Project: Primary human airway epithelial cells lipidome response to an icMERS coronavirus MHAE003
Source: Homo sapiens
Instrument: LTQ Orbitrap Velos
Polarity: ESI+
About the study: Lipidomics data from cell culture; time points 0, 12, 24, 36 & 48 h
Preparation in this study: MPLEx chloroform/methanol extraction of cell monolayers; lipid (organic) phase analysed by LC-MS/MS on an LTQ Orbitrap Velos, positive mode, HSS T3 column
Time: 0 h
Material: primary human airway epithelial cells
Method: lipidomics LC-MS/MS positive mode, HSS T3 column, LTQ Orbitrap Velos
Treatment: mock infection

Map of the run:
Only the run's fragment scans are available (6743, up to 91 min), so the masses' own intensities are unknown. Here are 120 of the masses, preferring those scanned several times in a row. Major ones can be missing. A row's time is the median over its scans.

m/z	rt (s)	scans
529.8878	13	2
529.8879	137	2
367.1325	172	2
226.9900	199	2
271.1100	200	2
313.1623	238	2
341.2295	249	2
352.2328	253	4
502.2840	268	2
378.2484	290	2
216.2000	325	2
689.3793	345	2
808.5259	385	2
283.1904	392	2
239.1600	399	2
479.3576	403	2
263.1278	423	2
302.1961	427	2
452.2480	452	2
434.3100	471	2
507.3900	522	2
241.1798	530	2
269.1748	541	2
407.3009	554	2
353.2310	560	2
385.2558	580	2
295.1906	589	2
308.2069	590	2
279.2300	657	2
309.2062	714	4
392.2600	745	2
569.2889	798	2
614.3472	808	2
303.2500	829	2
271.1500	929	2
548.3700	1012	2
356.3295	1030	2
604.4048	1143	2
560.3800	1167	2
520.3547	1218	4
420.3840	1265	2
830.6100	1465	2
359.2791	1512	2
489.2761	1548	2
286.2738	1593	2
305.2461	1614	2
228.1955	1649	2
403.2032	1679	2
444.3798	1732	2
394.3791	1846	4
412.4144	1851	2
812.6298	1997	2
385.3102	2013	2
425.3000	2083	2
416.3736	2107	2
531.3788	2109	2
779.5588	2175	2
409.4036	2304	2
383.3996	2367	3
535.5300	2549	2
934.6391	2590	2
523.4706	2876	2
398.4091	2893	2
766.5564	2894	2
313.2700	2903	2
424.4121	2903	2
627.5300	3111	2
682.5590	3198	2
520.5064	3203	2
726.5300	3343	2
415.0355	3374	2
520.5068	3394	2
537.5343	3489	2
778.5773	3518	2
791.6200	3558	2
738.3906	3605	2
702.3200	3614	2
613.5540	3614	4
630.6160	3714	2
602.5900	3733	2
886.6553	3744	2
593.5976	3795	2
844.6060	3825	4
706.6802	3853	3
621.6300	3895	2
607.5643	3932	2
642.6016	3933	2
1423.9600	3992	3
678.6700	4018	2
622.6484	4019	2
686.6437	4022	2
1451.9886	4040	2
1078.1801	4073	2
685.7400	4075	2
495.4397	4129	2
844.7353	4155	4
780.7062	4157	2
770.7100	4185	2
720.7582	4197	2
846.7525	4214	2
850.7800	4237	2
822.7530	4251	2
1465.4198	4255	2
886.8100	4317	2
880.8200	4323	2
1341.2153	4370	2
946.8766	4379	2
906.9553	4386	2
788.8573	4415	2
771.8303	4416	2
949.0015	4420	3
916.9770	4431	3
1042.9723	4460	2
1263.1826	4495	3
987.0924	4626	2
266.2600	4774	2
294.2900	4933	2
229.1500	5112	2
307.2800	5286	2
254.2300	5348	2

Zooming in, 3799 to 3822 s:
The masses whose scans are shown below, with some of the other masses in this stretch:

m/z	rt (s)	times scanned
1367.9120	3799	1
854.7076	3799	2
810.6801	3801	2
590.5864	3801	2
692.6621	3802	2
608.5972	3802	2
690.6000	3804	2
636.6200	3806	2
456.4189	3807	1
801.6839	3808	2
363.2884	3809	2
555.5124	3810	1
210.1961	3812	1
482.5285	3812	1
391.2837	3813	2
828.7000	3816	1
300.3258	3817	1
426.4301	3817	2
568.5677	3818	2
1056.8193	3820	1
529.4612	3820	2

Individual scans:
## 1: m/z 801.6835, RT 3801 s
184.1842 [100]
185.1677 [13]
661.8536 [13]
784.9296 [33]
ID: Tentative composition C46H94N2O6P+. A better scan would help confirm this. Some main peaks are unassigned, so the spectrum may be mixed.

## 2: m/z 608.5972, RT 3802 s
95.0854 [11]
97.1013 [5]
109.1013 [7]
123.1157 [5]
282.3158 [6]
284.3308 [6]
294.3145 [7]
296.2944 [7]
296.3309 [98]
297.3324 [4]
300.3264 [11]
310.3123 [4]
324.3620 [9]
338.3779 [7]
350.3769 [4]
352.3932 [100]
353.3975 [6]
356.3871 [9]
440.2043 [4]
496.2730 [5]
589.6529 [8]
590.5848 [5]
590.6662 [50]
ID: C39H78NO3+; most likely C39H77NO3 as [M+H]+. No structure assigned. Estimated probability 0.70.
Assigned peaks: 95.0854 = C7H11+; 97.1013 = C7H13+; 109.1013 = C8H13+; 282.3158 = C19H40N+; 284.3308 = C19H42N+; 294.3145 = C20H40N+; 296.2944 = C19H38NO+; 296.3309 = C20H42N+; 300.3264 = C19H42NO+; 310.3123 = C20H40NO+; 324.3620 = C22H46N+; 338.3779 = C23H48N+; 350.3769 = C24H48N+; 352.3932 = C24H50N+; 356.3871 = C23H50NO+; 590.5848 = C39H76NO2+ loss of H2O

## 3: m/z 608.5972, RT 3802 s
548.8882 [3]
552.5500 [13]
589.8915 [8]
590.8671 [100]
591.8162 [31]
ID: Likely inorganic or metal-containing ion. Estimated probability 0.65.

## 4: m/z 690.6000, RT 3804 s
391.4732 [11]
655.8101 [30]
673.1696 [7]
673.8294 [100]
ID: Ion formula C43H80NO5+; adduct and structure open. A better scan would help confirm this. Some main peaks are unassigned, so the spectrum may be mixed.

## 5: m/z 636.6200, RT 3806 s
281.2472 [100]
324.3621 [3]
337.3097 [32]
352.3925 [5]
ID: Tentative composition C41H80NO3+. What was isolated is the M+2 isotope of that ion. Estimated probability 0.50.

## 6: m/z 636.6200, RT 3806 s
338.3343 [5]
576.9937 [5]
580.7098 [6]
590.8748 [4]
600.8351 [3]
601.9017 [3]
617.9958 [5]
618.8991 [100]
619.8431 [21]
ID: Likely inorganic or metal-containing ion. Estimated probability 0.65.

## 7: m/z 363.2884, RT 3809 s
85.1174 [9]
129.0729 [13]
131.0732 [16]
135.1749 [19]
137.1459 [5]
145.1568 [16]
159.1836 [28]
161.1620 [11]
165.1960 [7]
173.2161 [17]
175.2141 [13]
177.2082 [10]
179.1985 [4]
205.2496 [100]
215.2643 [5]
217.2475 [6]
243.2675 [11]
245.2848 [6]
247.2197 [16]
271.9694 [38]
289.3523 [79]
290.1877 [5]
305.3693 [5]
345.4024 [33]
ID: Ion formula C23H39O3+; adduct and structure open. A better scan would help confirm this. Some main peaks are unassigned, so the spectrum may be mixed.

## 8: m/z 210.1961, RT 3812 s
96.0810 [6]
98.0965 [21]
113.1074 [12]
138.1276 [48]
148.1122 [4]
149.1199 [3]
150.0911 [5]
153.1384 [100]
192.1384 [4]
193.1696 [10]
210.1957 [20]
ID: C12H24N3+; most likely C12H23N3 as [M+H]+. No structure assigned. Estimated probability 0.85.
Assigned peaks: 96.0810 = C6H10N+; 98.0965 = C6H12N+; 113.1074 = C6H13N2+ loss of C6H11N; 138.1276 = C9H16N+ loss of C3H8N2; 153.1384 = C9H17N2+ loss of C3H7N; 193.1696 = C12H21N2+ loss of NH3; 210.1957 = precursor

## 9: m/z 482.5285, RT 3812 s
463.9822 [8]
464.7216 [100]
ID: Ion formula C32H68NO+; adduct and structure open. A better scan would help confirm this.

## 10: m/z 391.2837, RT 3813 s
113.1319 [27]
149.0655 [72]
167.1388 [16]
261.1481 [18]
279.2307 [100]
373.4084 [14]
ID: Tentative composition C24H39O4+. Estimated probability 0.76.
Assigned peaks: 113.1319 = C8H17+; 261.1481 = C16H21O3+; 279.2307 = C18H31O2+

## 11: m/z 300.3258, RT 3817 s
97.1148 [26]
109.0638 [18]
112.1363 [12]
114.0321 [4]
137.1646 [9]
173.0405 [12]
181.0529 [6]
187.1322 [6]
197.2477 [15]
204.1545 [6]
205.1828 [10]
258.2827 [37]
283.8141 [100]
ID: Tentative composition C19H42NO+. A better scan would help confirm this. Some main peaks are unassigned, so the spectrum may be mixed.

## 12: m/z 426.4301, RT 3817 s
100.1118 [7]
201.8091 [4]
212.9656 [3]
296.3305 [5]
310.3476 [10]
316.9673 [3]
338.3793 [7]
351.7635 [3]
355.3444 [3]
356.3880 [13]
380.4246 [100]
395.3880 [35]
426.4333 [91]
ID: C27H56NO2+; most likely C27H55NO2 as [M+H]+. No structure assigned. Estimated probability 0.95. Class: Carboxylic acids and derivatives.
Possible structures for C27H55NO2 [M+H]+ (probability): CCCCCCCCCCCCCCCCCCCCCNC(C(=O)O)C(C)CC (in silico) (17%); 2-(henicosylamino)-4-methylpentanoic acid, CCCCCCCCCCCCCCCCCCCCCNC(CC(C)C)C(=O)O (15%); 2-(docosylamino)-3-methylbutanoic acid, CCCCCCCCCCCCCCCCCCCCCCNC(C(=O)O)C(C)C (8%); something else (60%)
Assigned peaks: 100.1118 = C6H14N+; 296.3305 = C20H42N+; 310.3476 = C21H44N+; 338.3793 = C23H48N+ loss of C4H8O2; 356.3880 = C23H50NO+ loss of C4H6O; 380.4246 = C26H54N+ loss of CH2O2; 395.3880 = C26H51O2+ loss of CH5N; 426.4333 = precursor

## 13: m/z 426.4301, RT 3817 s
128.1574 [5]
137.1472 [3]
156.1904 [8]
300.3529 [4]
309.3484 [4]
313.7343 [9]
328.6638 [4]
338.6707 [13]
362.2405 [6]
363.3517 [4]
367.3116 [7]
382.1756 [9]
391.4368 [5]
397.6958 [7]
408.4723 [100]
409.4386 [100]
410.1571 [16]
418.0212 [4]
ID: Ion formula C27H56NO2+; adduct and structure open. A better scan would help confirm this. Some main peaks are unassigned, so the spectrum may be mixed.

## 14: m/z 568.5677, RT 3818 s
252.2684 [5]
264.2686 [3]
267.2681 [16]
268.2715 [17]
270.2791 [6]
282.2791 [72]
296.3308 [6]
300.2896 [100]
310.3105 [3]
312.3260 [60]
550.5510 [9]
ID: Probably Cer 36:0;O2, C36H73NO3, as [M+H]+. Estimated probability 0.78.
Assigned peaks: 252.2684 = C17H34N+; 267.2681 = C18H35O+; 270.2791 = C17H36NO+; 282.2791 = C18H36NO+; 296.3308 = C20H42N+; 300.2896 = C18H38NO2+; 312.3260 = C20H42NO+

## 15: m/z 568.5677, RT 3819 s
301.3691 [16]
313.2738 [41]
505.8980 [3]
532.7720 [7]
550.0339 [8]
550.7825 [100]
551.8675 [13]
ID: Ion formula C36H74NO3+; adduct and structure open. A better scan would help confirm this.

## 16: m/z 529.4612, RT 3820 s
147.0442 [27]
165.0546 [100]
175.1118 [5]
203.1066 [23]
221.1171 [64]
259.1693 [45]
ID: [M+H]+ of C35H60O3; a weak lead is CCCCCCCCCCCCCCCCCCOC(=O)C=Cc1cc(C(C)(C)C)c(O)c(C(C)(C)C)c1 or something close to it. Estimated probability 0.70. Class: Fatty Acyls.
Assigned peaks: 147.0442 = C9H7O2+; 165.0546 = C9H9O3+; 175.1118 = C12H15O+; 203.1066 = C13H15O2+; 221.1171 = C13H17O3+; 259.1693 = C17H23O2+

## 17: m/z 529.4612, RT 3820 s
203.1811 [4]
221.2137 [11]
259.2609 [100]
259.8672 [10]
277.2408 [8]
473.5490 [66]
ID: Ion formula C35H61O3+; adduct and structure open. A better scan would help confirm this.

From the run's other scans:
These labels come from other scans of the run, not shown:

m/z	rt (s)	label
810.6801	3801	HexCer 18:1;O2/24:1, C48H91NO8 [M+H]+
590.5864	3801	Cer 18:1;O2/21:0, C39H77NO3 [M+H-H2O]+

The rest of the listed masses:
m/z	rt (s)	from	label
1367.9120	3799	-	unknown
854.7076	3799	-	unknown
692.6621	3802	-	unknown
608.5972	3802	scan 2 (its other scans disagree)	probably C39H77NO3 [M+H]+
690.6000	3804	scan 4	probably C43H80NO5+ (the spectrum may be mixed)
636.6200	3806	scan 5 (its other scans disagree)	perhaps an isotope peak of C41H80NO3+
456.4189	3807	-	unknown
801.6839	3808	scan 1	tentatively C46H94N2O6P+ (the spectrum may be mixed)
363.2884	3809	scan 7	probably C23H39O3+ (the spectrum may be mixed)
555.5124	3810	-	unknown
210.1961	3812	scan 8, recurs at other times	probably C12H23N3 [M+H]+ (perhaps background, or a peak's tail)
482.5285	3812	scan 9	probably C32H68NO+
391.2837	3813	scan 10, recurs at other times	tentatively C24H39O4+ (perhaps background, or a peak's tail)
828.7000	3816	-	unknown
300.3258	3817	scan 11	tentatively C19H42NO+ (the spectrum may be mixed)
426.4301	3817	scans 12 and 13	probably C27H55NO2 [M+H]+
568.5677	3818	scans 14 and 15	likely Cer 36:0;O2, C36H73NO3 [M+H]+
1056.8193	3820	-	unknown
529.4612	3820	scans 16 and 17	tentatively CCCCCCCCCCCCCCCCCCOC(=O)C=Cc1cc(C(C)(C)C)c(O)c(C(C)(C)C)c1 or an isomer, C35H60O3 [M+H]+, usually a lab contaminant